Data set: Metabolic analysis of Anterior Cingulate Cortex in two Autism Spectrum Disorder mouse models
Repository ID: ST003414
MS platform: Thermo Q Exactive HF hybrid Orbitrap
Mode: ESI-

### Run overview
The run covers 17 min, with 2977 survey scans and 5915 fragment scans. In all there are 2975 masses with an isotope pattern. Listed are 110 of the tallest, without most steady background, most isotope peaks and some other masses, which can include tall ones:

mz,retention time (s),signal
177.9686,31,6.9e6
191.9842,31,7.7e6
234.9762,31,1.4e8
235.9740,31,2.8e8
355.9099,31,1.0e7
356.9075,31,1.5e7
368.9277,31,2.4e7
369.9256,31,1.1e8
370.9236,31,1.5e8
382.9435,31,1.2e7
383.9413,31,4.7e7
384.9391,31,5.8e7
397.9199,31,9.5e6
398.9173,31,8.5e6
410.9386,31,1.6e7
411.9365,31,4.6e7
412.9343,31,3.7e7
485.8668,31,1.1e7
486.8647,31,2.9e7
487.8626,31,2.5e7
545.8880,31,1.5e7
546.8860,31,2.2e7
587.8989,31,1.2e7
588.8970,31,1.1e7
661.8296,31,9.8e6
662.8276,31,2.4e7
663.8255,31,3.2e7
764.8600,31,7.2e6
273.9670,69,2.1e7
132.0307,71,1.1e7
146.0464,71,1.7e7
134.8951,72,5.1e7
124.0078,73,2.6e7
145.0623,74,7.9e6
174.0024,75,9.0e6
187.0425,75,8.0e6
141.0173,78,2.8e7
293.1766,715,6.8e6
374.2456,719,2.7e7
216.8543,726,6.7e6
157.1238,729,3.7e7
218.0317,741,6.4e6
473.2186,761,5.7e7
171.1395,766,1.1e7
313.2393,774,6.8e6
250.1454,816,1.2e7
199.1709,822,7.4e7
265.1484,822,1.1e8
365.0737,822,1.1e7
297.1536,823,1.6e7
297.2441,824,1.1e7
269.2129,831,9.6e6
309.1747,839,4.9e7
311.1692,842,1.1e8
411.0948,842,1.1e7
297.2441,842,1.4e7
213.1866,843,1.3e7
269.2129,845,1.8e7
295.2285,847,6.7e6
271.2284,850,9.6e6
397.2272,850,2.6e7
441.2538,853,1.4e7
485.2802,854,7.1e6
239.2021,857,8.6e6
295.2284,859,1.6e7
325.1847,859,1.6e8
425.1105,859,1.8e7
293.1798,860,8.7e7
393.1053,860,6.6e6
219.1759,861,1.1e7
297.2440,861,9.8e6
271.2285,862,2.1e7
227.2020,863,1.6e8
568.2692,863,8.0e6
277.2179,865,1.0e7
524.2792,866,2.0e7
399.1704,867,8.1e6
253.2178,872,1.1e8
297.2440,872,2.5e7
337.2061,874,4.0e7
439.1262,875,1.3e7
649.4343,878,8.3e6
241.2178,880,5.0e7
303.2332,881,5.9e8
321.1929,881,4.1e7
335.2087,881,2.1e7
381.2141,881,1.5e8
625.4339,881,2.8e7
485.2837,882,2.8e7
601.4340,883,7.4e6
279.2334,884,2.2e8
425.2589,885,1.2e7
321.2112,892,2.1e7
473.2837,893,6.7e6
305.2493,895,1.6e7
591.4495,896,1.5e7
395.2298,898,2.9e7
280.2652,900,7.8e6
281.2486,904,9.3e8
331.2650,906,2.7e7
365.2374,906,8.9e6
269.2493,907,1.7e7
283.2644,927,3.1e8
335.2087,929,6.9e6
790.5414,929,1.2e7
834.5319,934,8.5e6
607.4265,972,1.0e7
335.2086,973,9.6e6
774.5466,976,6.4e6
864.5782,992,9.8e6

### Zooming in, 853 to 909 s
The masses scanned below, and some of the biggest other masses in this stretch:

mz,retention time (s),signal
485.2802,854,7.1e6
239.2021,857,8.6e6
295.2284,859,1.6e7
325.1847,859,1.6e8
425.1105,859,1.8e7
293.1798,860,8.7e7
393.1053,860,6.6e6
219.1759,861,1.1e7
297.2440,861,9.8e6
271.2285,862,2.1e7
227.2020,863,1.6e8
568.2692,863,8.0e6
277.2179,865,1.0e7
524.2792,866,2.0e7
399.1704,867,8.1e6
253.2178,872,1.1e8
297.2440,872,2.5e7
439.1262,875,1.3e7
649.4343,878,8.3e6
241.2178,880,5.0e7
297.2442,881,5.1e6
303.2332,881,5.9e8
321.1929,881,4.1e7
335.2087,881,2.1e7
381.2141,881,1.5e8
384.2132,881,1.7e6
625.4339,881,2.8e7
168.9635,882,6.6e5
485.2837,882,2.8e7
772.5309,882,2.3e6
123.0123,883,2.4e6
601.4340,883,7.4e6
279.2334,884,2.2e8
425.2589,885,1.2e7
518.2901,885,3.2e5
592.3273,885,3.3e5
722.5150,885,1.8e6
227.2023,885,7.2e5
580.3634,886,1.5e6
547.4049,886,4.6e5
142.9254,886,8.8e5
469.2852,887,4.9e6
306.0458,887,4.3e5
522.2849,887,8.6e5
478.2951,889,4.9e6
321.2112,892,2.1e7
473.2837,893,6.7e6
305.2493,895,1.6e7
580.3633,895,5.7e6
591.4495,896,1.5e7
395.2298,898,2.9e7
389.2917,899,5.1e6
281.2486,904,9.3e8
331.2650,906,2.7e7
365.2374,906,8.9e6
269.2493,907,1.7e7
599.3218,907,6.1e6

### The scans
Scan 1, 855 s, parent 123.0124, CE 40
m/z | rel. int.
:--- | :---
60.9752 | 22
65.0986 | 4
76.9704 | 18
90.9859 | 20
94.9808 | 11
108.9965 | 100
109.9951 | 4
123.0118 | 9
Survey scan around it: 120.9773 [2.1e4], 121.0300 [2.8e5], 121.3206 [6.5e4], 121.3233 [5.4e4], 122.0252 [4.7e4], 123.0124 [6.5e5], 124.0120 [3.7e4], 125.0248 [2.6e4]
Best ion formula, uncertain: C3H7O3S-. Confidence 0.63.
Assigned peaks:
60.9752 CHOS- (C2H6O2 lost)
76.9704 CHO2S- (C2H6O lost)
90.9859 C2H3O2S- (CH4O lost)
94.9808 CH3O3S- (C2H4 lost)
108.9965 C2H5O3S- (CH2 lost)
123.0118 precursor

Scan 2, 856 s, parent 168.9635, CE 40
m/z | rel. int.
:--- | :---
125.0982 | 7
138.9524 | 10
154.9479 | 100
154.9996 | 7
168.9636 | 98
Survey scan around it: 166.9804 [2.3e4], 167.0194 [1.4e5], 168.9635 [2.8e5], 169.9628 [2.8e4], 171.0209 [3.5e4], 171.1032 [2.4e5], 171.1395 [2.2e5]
Reads as inorganic or metal-containing ion. Confidence 0.80.

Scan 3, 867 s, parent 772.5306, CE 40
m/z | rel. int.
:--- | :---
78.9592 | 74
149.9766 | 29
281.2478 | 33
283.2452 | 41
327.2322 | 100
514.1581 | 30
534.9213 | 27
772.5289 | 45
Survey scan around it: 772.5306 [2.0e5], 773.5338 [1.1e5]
Likely formula C45H76NO7P ([M-H]-, ion C45H75NO7P-). Confidence 0.88.
Assigned peaks:
78.9592 O3P-
327.2322 C15H36O5P-
772.5289 precursor

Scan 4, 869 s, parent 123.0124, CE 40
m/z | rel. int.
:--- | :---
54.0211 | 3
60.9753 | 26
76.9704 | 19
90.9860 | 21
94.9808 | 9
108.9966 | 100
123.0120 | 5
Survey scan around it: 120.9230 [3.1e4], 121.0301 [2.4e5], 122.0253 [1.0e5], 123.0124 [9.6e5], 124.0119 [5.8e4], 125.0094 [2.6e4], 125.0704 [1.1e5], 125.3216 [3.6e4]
Best ion formula, uncertain: C3H7O3S-. Confidence 0.63.
Assigned peaks:
60.9753 CHOS- (C2H6O2 lost)
76.9704 CHO2S- (C2H6O lost)
90.9860 C2H3O2S- (CH4O lost)
94.9808 CH3O3S- (C2H4 lost)
108.9966 C2H5O3S- (CH2 lost)
123.0120 precursor

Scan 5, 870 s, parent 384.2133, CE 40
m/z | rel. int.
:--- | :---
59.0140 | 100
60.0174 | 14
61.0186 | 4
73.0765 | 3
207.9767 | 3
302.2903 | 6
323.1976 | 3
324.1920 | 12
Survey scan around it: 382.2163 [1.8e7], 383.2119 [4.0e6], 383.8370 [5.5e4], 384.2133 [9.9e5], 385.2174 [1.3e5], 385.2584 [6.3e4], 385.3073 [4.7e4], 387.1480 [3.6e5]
Losses from the precursor: C2H4O2 to 324.1920. No confident formula. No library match.

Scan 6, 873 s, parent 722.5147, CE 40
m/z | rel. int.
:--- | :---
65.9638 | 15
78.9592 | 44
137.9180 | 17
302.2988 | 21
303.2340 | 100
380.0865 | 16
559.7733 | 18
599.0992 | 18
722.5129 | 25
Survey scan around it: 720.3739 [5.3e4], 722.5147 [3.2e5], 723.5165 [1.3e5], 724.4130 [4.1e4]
Likely formula C41H74NO7P ([M-H]-, ion C41H73NO7P-). Confidence 0.92.
Assigned peaks:
78.9592 O3P-
303.2340 C20H31O2-
722.5129 precursor

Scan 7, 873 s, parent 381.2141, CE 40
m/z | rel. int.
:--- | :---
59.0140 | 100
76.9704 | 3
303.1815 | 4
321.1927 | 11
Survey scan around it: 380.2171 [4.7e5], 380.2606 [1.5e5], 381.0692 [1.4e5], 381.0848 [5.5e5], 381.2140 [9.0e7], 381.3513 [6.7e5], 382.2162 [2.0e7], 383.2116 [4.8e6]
Best ion formula, uncertain: C17H33O9-. A better scan would help confirm this. Confidence 0.76.
Assigned peaks:
59.0140 C2H3O2-
321.1927 C15H29O7- (C2H4O2 lost)

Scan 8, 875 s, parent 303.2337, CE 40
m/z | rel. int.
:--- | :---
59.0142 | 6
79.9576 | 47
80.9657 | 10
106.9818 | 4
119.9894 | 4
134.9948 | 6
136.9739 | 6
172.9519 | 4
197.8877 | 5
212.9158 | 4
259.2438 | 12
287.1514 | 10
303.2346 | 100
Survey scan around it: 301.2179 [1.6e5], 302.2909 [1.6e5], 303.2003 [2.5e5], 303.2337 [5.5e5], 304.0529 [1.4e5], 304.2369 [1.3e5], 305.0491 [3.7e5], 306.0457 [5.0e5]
The ion is C20H31O2-. Possibly formed in the source.

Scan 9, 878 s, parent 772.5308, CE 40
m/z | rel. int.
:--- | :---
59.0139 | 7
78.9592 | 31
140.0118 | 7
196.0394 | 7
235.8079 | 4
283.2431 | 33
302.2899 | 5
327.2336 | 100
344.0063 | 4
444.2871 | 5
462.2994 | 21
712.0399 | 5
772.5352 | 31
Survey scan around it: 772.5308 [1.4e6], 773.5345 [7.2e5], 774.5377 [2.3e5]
Likely formula C45H76NO7P ([M-H]-, ion C45H75NO7P-). Confidence 1.00.
Assigned peaks:
59.0139 C2H3O2-
78.9592 O3P-
140.0118 C2H7NO4P-
196.0394 C5H11NO5P-
283.2431 C21H31-
327.2336 C22H31O2-
462.2994 C23H45NO6P-
772.5352 precursor

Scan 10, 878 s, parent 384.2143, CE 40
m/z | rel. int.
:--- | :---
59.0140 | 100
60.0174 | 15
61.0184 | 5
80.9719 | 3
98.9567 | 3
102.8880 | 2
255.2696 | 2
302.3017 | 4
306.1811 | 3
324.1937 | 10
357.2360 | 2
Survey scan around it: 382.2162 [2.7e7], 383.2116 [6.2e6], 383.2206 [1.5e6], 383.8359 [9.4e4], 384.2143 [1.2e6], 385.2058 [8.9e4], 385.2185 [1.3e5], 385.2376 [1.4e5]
Candidate ion formulas, none certain: C18H30N3O6-, score 0.11. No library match.

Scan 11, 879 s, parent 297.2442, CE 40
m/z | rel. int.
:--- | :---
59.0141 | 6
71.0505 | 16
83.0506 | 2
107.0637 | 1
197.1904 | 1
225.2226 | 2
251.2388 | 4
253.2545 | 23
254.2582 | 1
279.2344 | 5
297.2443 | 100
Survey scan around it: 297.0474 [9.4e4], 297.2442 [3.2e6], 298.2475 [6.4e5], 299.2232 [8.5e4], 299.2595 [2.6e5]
The ion is C18H33O3-. Confidence 1.00.
Assigned peaks:
59.0141 C2H3O2-
71.0505 C4H7O-
83.0506 C5H7O-
225.2226 C15H29O- (C3H4O2 lost)
251.2388 C17H31O- (CH2O2 lost)
253.2545 C17H33O- (CO2 lost)
279.2344 C18H31O2- (H2O lost)
297.2443 precursor

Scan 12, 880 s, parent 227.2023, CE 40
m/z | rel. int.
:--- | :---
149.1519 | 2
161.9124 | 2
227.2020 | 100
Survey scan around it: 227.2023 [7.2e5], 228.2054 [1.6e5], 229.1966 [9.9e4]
Best ion formula, uncertain: C14H27O2-. A better scan would help confirm this.

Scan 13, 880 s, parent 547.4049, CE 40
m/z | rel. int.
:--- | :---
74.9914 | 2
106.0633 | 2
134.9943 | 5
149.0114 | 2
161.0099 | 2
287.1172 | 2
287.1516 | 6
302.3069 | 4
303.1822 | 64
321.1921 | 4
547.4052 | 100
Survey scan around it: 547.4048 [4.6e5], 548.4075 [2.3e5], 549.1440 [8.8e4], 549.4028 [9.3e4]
Candidate ion formulas, none certain: C30H59O6S-, score 0.37. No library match.

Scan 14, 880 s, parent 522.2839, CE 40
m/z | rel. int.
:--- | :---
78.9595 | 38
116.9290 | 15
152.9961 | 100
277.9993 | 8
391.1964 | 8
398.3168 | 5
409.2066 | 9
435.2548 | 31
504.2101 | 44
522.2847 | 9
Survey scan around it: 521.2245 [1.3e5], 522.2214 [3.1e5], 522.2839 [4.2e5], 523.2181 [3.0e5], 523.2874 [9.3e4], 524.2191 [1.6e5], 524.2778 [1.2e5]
Likely the lipid LPS 18:1 (C24H46NO9P, [M-H]-). Confidence 0.87.
Assigned peaks:
78.9595 O3P-
152.9961 C3H6O5P-
522.2847 precursor

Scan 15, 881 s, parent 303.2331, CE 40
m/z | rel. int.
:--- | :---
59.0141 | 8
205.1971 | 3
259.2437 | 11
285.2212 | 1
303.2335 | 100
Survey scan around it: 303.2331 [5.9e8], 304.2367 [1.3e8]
Likely formula C20H32O2 ([M-H]-, ion C20H31O2-). Confidence 0.97.
Assigned peaks:
59.0141 C2H3O2-
205.1971 C15H25- (C5H6O2 lost)
259.2437 C19H31- (CO2 lost)
303.2335 precursor

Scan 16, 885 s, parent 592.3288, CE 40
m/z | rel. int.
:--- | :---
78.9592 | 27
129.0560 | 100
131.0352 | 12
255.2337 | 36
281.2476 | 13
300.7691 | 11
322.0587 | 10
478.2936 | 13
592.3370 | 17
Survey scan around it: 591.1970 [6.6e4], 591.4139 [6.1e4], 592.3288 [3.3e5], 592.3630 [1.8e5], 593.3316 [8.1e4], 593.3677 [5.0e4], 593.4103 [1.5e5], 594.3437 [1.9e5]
No confident formula. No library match.

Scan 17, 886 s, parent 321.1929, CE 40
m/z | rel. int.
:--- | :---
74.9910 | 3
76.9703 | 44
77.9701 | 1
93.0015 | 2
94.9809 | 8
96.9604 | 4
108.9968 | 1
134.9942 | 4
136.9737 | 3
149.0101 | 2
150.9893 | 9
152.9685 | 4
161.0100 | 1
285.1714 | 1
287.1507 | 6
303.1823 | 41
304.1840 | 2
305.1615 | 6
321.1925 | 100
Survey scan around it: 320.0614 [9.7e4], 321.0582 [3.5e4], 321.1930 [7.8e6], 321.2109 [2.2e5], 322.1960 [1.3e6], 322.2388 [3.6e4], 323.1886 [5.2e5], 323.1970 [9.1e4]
This mass peaks at the same time as that of scan 7, which has this ion among its fragments, so it may be a piece formed before the scan. Going by this scan only: Best ion formula, uncertain: C15H29O7-. Another ion of the same compound would help confirm this. Confidence 0.75.
Assigned peaks:
134.9942 C3H3O6-
149.0101 C4H5O6-
287.1507 C14H23O6-
303.1823 C15H27O6- (H2O lost)
305.1615 C14H25O7- (CH4 lost)
321.1925 precursor

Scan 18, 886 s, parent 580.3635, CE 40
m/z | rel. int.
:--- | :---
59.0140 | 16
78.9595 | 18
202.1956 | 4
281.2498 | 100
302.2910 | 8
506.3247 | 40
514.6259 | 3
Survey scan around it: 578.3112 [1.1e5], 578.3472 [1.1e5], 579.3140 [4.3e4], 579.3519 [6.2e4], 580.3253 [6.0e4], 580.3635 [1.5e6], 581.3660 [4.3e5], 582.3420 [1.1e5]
A weak lead: LPC 18:1, C26H52NO7P, [M+CH3COO]-. Confidence 0.54.
Assigned peaks:
59.0140 C2H3O2-
78.9595 O3P-
281.2498 C18H33O2-

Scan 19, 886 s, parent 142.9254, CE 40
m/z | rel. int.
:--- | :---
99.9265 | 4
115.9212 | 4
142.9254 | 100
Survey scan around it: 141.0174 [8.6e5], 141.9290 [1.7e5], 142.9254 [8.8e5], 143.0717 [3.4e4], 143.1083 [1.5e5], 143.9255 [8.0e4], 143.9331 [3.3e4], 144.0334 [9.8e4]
Best ion formula, uncertain: C3BrN2-.

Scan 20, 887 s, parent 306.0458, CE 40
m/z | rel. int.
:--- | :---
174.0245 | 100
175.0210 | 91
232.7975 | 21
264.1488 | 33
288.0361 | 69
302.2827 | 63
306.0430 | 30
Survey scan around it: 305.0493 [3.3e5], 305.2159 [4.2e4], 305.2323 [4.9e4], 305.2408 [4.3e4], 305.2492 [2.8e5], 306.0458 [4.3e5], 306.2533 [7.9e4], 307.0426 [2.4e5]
Losses from the precursor: H2O to 288.0361. Candidate ion formulas, none certain: C14H10ClFN3O2-, score 0.28. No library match.

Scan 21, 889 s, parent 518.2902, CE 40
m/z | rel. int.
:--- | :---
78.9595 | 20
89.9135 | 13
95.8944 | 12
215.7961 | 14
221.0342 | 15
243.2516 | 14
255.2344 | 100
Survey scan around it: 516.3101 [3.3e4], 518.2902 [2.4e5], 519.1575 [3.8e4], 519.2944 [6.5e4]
Best ion formula, uncertain: C25H45NO8P-. Another ion of the same compound would help confirm this. Confidence 0.68.
Assigned peaks:
78.9595 O3P-
221.0342 C10H7NO5-•
255.2344 C16H31O2-

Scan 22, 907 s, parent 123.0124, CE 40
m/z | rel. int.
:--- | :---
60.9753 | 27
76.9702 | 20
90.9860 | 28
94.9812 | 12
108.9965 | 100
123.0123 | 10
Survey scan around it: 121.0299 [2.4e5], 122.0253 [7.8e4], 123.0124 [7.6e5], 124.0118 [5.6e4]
Best ion formula, uncertain: C3H7O3S-. Confidence 0.63.
Assigned peaks:
60.9753 CHOS- (C2H6O2 lost)
76.9702 CHO2S- (C2H6O lost)
90.9860 C2H3O2S- (CH4O lost)
94.9812 CH3O3S- (C2H4 lost)
108.9965 C2H5O3S- (CH2 lost)
123.0123 precursor

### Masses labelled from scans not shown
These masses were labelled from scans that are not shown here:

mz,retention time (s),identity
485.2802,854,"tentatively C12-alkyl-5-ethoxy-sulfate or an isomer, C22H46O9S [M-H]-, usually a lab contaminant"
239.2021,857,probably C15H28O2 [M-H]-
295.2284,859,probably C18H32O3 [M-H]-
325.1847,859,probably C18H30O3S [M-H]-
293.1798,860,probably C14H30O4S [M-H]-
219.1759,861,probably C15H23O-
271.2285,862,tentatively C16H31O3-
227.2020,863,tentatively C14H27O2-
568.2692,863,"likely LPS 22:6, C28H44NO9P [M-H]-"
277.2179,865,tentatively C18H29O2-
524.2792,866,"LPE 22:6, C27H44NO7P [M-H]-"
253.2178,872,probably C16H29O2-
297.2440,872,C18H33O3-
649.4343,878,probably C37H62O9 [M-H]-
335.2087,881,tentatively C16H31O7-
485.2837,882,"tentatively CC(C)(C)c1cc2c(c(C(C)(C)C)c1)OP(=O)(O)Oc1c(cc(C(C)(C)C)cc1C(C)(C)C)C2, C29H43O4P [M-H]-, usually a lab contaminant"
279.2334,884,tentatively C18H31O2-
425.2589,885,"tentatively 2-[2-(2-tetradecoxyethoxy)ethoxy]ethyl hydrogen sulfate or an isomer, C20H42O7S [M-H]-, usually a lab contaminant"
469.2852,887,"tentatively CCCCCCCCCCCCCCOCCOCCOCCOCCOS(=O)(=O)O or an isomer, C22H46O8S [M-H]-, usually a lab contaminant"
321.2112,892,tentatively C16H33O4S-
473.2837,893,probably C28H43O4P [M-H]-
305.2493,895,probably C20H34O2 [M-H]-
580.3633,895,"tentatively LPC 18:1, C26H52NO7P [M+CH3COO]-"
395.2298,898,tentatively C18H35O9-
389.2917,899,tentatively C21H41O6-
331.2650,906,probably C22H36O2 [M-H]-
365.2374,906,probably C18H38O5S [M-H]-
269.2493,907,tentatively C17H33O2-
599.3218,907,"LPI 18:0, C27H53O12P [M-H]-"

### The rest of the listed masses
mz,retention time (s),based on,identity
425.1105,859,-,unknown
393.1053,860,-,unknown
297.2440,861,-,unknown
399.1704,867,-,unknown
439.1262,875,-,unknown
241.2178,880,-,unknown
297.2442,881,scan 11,C18H33O3-
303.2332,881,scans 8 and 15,probably C20H32O2 [M-H]-
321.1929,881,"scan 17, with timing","C15H29O7-, probably an in-source fragment of the molecule that gives 381.2141 (tentatively C17H33O9-)"
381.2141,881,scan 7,tentatively C17H33O9-
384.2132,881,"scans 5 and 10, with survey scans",probably an isotope peak of 381.2141
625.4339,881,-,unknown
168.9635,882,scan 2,probably an inorganic or metal-containing ion
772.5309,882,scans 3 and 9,probably C45H76NO7P [M-H]-
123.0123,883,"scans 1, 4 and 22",tentatively C3H7O3S-
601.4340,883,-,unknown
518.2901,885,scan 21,tentatively C25H45NO8P-
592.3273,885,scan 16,unknown
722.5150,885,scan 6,probably C41H74NO7P [M-H]-
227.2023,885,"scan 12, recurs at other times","tentatively C14H27O2- (perhaps background, or a peak's tail)"
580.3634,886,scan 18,"tentatively LPC 18:1, C26H52NO7P [M+CH3COO]-"
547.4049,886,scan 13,unknown
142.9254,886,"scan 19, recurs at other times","tentatively C3BrN2- (perhaps background, or a peak's tail)"
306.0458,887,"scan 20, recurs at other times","unknown (perhaps background, or a peak's tail)"
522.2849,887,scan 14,"likely LPS 18:1, C24H46NO9P [M-H]-"
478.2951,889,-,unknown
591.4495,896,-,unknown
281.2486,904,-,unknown